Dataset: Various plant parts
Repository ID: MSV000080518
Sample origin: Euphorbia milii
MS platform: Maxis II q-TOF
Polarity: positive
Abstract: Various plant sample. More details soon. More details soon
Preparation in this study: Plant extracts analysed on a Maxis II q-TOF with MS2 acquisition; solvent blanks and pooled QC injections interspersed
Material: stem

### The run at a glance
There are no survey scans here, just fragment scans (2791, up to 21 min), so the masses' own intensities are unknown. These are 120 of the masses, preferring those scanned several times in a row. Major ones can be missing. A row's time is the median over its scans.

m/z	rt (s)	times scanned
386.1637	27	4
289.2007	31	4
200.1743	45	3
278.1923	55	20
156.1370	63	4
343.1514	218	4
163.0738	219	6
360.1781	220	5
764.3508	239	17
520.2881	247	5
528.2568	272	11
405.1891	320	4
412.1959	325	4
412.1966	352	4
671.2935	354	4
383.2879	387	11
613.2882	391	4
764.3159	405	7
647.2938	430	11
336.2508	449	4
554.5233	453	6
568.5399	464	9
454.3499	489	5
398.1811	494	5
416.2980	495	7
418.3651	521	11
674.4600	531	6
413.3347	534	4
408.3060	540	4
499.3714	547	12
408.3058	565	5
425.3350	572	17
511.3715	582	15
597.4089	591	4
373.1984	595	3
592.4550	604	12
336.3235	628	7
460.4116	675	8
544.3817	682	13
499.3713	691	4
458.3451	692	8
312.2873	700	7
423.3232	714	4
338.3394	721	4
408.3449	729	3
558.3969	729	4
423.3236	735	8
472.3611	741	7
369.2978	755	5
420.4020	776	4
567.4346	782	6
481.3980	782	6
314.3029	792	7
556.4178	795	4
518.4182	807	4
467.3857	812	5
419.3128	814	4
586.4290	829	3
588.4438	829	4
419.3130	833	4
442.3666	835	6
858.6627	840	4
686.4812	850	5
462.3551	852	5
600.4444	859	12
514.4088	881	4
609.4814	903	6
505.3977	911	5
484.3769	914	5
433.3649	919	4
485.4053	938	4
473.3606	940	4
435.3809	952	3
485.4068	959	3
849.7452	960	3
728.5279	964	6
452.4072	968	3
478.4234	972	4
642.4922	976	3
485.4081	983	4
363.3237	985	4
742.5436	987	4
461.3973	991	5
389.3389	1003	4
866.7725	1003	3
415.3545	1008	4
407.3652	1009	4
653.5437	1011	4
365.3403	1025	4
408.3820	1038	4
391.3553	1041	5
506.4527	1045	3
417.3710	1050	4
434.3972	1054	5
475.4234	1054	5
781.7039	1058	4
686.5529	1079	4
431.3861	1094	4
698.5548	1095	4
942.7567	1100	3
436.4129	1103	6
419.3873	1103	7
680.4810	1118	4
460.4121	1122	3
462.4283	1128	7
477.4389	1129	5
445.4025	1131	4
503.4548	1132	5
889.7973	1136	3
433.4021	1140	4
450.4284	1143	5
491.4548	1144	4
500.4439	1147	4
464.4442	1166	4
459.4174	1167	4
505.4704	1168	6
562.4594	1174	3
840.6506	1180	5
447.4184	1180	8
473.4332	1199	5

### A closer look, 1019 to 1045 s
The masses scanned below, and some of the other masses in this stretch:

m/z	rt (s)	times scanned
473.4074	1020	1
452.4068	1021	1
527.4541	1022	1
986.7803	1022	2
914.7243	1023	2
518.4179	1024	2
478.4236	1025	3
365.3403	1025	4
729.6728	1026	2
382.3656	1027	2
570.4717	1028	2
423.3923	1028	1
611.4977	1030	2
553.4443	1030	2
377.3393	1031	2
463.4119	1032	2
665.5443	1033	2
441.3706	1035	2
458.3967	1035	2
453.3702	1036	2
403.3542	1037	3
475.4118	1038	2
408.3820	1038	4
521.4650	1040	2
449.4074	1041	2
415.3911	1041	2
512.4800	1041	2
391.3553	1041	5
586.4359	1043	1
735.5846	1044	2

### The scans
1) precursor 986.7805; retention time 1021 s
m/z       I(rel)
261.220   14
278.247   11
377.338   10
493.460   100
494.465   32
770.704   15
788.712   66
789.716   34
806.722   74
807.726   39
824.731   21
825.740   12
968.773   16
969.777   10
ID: Losses from the precursor: H2O to 968.773, C6H10O5 to 824.731, C6H12O6 to 806.722. No confident formula. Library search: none.

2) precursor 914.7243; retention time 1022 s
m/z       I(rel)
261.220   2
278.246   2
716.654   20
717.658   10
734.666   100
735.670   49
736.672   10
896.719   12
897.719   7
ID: Losses from the precursor: H2O to 896.719, C6H12O6 to 734.666. No confident formula. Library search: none.

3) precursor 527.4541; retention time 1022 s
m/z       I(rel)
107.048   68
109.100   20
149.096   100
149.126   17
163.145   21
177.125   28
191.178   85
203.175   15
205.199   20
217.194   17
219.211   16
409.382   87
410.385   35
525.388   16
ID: Tentative composition C34H59N2O2+. Another ion of the same compound would help confirm this.

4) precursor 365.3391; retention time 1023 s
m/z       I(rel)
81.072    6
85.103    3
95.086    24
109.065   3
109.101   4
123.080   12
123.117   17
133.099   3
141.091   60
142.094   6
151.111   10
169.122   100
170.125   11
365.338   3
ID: Composition C24H45O2+; not identified further. A better scan would help confirm this.

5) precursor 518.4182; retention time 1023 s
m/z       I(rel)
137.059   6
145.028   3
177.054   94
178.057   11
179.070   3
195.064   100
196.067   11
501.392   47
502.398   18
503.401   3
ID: Losses from the precursor: NH3 to 501.392. Ion C32H56NO4+, likely [M+NH4]+ of C32H52O4; structure open. Likely class: Cinnamic acids and derivatives.
Structure candidates for C32H52O4 [M+NH4]+, most likely first:
  CCCCCCCCC=CCCCCCCCCCCCCOC(=O)C=Cc1ccc(O)c(OC)c1 (in silico): 0.17
  not listed: 0.83

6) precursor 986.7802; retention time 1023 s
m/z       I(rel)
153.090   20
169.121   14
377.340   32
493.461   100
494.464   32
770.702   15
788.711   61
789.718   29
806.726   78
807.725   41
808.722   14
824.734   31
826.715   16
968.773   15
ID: Losses from the precursor: H2O to 968.773, C6H10O5 to 824.734. No confident formula. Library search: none.

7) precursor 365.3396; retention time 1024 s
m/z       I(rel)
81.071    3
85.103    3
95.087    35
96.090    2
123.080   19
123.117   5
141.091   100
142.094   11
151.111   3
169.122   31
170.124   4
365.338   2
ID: Ion C24H45O2+, likely [M+H]+ of C24H44O2; structure open.

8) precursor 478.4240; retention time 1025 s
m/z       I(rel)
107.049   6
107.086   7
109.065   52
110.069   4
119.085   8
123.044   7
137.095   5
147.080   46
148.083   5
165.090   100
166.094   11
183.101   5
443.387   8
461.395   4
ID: Tentative composition C30H56NO3+.

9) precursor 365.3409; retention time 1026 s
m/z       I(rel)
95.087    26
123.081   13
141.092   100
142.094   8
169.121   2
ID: Ion C24H45O2+, likely [M+H]+ of C24H44O2; structure open.

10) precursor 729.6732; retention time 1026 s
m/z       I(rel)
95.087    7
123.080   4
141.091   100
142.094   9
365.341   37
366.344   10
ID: Comes out with scan 7, and together they fit one molecule, C24H44O2, as [M+H]+ there and [2M+H]+ here. So this ion is probably C48H89O4+.

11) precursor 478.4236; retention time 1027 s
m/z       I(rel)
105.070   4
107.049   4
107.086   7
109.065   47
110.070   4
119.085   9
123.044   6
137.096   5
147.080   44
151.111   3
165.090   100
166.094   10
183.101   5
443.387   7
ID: Tentative composition C30H56NO3+.

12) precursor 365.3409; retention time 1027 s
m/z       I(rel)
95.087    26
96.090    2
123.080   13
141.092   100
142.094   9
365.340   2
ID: Ion C24H45O2+, likely [M+H]+ of C24H44O2; structure open.

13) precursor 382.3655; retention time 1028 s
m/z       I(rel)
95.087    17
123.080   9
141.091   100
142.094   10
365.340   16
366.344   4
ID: Comes out with scan 7, and together they fit one molecule, C24H44O2, as [M+H]+ there and [M+NH4]+ here. The ion is then C24H48NO2+.

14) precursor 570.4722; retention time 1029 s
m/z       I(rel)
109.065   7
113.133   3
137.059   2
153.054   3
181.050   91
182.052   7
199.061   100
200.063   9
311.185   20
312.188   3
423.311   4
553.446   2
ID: Ion C33H64NO6+, likely [M+NH4]+ of C33H60O6; structure open.
Structure candidates for C33H60O6 [M+NH4]+, most likely first:
  tris(2-ethylhexyl) cyclohexane-1,2,4-tricarboxylate, CCCCC(CC)COC(=O)C1CCC(C(=O)OCC(CC)CCCC)C(C(=O)OCC(CC)CCCC)C1: 0.16
  tris(2-ethylhexyl) cyclohexane-1,2,3-tricarboxylate, CCCCC(CC)COC(=O)C1CCCC(C(=O)OCC(CC)CCCC)C1C(=O)OCC(CC)CCCC: 0.10
  tris(2-ethylhexyl) cyclohexane-1,3,5-tricarboxylate, CCCCC(CC)COC(=O)C1CC(C(=O)OCC(CC)CCCC)CC(C(=O)OCC(CC)CCCC)C1: 0.07
  trioctyl cyclohexane-1,3,5-tricarboxylate, CCCCCCCCOC(=O)C1CC(C(=O)OCCCCCCCC)CC(C(=O)OCCCCCCCC)C1: 0.05
  tris(6-methylheptyl) cyclohexane-1,3,5-tricarboxylate, CC(C)CCCCCOC(=O)C1CC(C(=O)OCCCCCC(C)C)CC(C(=O)OCCCCCC(C)C)C1: 0.04
  not listed: 0.58

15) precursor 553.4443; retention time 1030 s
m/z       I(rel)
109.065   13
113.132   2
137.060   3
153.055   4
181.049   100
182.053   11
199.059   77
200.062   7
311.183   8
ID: Elutes with scan 14, and together they fit one molecule, C33H60O6, as [M+NH4]+ there and [M+H]+ here. That would make the ion C33H61O6+.
Structure candidates for C33H60O6 [M+H]+, most likely first:
  tris(2-ethylhexyl) cyclohexane-1,2,4-tricarboxylate, CCCCC(CC)COC(=O)C1CCC(C(=O)OCC(CC)CCCC)C(C(=O)OCC(CC)CCCC)C1: 0.13
  tris(2-ethylhexyl) cyclohexane-1,2,3-tricarboxylate, CCCCC(CC)COC(=O)C1CCCC(C(=O)OCC(CC)CCCC)C1C(=O)OCC(CC)CCCC: 0.13
  trioctyl cyclohexane-1,3,5-tricarboxylate, CCCCCCCCOC(=O)C1CC(C(=O)OCCCCCCCC)CC(C(=O)OCCCCCCCC)C1: 0.06
  tris(2-ethylhexyl) cyclohexane-1,3,5-tricarboxylate, CCCCC(CC)COC(=O)C1CC(C(=O)OCC(CC)CCCC)CC(C(=O)OCC(CC)CCCC)C1: 0.04
  tris(6-methylheptyl) cyclohexane-1,3,5-tricarboxylate, CC(C)CCCCCOC(=O)C1CC(C(=O)OCCCCCC(C)C)CC(C(=O)OCCCCCC(C)C)C1: 0.03
  not listed: 0.61

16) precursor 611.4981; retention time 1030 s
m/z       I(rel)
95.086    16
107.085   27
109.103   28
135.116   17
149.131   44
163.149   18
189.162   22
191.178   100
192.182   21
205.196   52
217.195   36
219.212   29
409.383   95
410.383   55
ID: Low-mass fragments fit 163.149 C12H19+, 95.086 C7H11+. No confident formula. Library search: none.

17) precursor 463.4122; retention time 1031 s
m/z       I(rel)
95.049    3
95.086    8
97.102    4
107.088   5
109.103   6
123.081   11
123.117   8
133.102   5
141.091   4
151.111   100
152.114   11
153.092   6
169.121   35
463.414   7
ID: Tentative composition C30H55O3+.

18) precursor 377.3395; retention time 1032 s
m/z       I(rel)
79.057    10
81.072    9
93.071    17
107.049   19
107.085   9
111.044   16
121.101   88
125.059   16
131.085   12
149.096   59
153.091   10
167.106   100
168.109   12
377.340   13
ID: Tentative composition C25H45O2+.

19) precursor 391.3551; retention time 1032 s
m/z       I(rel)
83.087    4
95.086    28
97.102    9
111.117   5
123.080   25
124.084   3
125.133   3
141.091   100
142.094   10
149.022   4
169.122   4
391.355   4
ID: Tentative composition C26H47O2+. Another ion of the same compound would help confirm this.

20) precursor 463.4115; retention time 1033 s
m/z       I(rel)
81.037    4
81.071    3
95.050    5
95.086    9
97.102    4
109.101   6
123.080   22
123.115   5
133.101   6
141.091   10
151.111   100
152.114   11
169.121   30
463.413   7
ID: Tentative composition C30H55O3+.

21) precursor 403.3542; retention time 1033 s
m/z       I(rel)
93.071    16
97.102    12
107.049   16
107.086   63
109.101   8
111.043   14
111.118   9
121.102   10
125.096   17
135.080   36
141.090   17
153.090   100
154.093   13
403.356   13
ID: Low-mass fragments fit 121.102 C9H13+, 111.118 C8H15+, 97.102 C7H13+, 93.071 C7H9+. Formula candidates: C27H47O2+ 0.43. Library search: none.

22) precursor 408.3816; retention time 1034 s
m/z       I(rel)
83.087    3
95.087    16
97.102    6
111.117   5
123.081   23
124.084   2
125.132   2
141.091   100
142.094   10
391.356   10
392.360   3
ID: Composition C26H50NO2+; not identified further.

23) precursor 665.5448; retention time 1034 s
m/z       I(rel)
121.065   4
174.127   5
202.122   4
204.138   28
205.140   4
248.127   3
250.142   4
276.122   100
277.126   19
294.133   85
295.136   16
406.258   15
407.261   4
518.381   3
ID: Tentative composition C39H73N2O6+.

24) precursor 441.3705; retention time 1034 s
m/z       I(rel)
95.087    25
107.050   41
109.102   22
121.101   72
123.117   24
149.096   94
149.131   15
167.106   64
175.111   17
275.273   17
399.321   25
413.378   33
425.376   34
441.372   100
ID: Composition C30H49O2+; not identified further.

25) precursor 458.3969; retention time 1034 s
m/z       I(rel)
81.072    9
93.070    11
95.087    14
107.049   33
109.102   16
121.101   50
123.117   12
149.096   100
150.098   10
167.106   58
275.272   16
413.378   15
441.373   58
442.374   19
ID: Losses from the precursor: NH3 to 441.373, CH3NO to 413.378. Tentative composition C30H52NO2+.

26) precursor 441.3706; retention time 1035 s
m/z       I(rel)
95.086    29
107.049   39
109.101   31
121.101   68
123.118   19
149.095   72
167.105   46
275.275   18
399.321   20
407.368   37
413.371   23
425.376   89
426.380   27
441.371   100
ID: Losses from the precursor: C3H6 to 399.321. Composition C30H49O2+; not identified further.

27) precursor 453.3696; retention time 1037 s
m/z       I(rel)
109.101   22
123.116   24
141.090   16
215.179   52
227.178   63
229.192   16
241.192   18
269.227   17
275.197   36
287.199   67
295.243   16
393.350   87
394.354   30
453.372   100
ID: Composition C31H49O2+; not identified further.
Structure candidates for C31H48O2 [M+H]+, most likely first:
  C=C(CCC(C)C1CCC2C3=CCC4C(C)C(OC(C)=O)CCC4(C)C3=CCC21C)C(C)C (in silico): 0.07
  CC=C(CCC(C)C1CC=C2C3=C(CCC21C)C1(C)CCC(OC(C)=O)CC1CC3)C(C)C: 0.03
  not listed: 0.90

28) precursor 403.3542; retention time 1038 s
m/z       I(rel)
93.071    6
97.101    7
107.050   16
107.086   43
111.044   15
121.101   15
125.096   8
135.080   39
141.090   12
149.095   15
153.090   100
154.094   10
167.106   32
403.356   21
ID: Low-mass fragments fit 97.101 C7H13+, 93.071 C7H9+. Formula candidates: C27H47O2+ 0.41. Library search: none.

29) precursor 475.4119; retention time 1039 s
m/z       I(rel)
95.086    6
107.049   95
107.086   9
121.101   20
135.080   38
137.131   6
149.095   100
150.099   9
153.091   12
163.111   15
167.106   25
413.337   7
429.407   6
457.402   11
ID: Losses from the precursor: H2O to 457.402. Tentative composition C31H55O3+. A better scan would help confirm this.

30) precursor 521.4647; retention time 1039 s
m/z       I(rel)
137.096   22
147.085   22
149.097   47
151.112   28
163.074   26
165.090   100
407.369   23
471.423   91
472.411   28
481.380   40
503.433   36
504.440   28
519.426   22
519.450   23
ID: Losses from the precursor: NH3 to 504.440. Formula candidates: C32H61N2O3+ 0.87. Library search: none.

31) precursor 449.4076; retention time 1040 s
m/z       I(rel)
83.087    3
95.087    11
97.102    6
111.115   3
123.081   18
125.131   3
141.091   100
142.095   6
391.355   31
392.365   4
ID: Tentative composition C28H53N2O2+. Another ion of the same compound would help confirm this.

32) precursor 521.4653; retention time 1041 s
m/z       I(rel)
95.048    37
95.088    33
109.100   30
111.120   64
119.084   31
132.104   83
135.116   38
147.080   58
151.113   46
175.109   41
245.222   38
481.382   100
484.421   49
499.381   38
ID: No confident formula. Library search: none.

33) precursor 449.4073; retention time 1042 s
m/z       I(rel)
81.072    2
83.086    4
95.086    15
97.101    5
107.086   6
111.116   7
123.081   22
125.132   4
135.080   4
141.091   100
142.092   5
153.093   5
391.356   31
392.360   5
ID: Tentative composition C28H53N2O2+. Another ion of the same compound would help confirm this.

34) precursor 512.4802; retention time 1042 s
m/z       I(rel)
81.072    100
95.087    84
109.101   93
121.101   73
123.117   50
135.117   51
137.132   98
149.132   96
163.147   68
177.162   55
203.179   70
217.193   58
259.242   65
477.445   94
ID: Losses from the precursor: H2O + NH3 to 477.445. Ion C35H62NO+, likely [M+NH4]+ of C35H58O; structure open.

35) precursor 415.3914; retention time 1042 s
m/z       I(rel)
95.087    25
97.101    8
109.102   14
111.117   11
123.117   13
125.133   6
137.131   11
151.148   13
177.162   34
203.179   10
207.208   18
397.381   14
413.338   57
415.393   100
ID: Losses from the precursor: H2O to 397.381. Ion C29H51O+, likely [M+H]+ of C29H50O; structure open.

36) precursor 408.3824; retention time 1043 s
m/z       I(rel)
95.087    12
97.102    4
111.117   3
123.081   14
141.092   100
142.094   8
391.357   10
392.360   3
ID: Composition C26H50NO2+; not identified further.

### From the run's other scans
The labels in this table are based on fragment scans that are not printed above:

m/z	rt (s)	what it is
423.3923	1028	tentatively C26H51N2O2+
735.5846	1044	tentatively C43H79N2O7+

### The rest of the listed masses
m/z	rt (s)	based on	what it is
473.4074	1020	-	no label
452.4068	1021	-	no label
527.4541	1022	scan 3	tentatively C34H59N2O2+
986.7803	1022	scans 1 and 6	no label
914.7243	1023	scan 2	no label
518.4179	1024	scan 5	probably C32H52O4 [M+NH4]+
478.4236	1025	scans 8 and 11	tentatively C30H56NO3+
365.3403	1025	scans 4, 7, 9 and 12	probably C24H44O2 [M+H]+
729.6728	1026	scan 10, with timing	probably [2M+H]+ of the molecule that gives 365.3403 (C24H44O2)
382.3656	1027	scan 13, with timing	probably [M+NH4]+ of the molecule that gives 365.3403 (C24H44O2)
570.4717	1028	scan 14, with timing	probably [M+NH4]+ of the molecule that gives 553.4443 (C33H60O6)
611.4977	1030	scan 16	no label
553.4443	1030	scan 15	probably C33H60O6 [M+H]+
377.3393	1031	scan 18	tentatively C25H45O2+
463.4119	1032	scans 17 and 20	tentatively C30H55O3+
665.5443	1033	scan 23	tentatively C39H73N2O6+
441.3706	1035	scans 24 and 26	C30H49O2+
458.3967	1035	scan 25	tentatively C30H52NO2+
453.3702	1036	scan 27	C31H49O2+
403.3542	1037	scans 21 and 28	no label
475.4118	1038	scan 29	tentatively C31H55O3+
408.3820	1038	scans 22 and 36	C26H50NO2+
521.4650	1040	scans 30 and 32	no label
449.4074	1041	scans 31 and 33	tentatively C28H53N2O2+
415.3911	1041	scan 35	probably C29H50O [M+H]+
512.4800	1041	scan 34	probably C35H58O [M+NH4]+
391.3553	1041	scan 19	tentatively C26H47O2+
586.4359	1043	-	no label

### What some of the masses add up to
- At 1025 s, 3 masses probably come from one molecule, C24H44O2: 365.3403 [M+H]+, 382.3656 [M+NH4]+ and 729.6728 [2M+H]+.
- At 1030 s, 2 masses probably come from one molecule, C33H60O6: 553.4443 [M+H]+ and 570.4717 [M+NH4]+.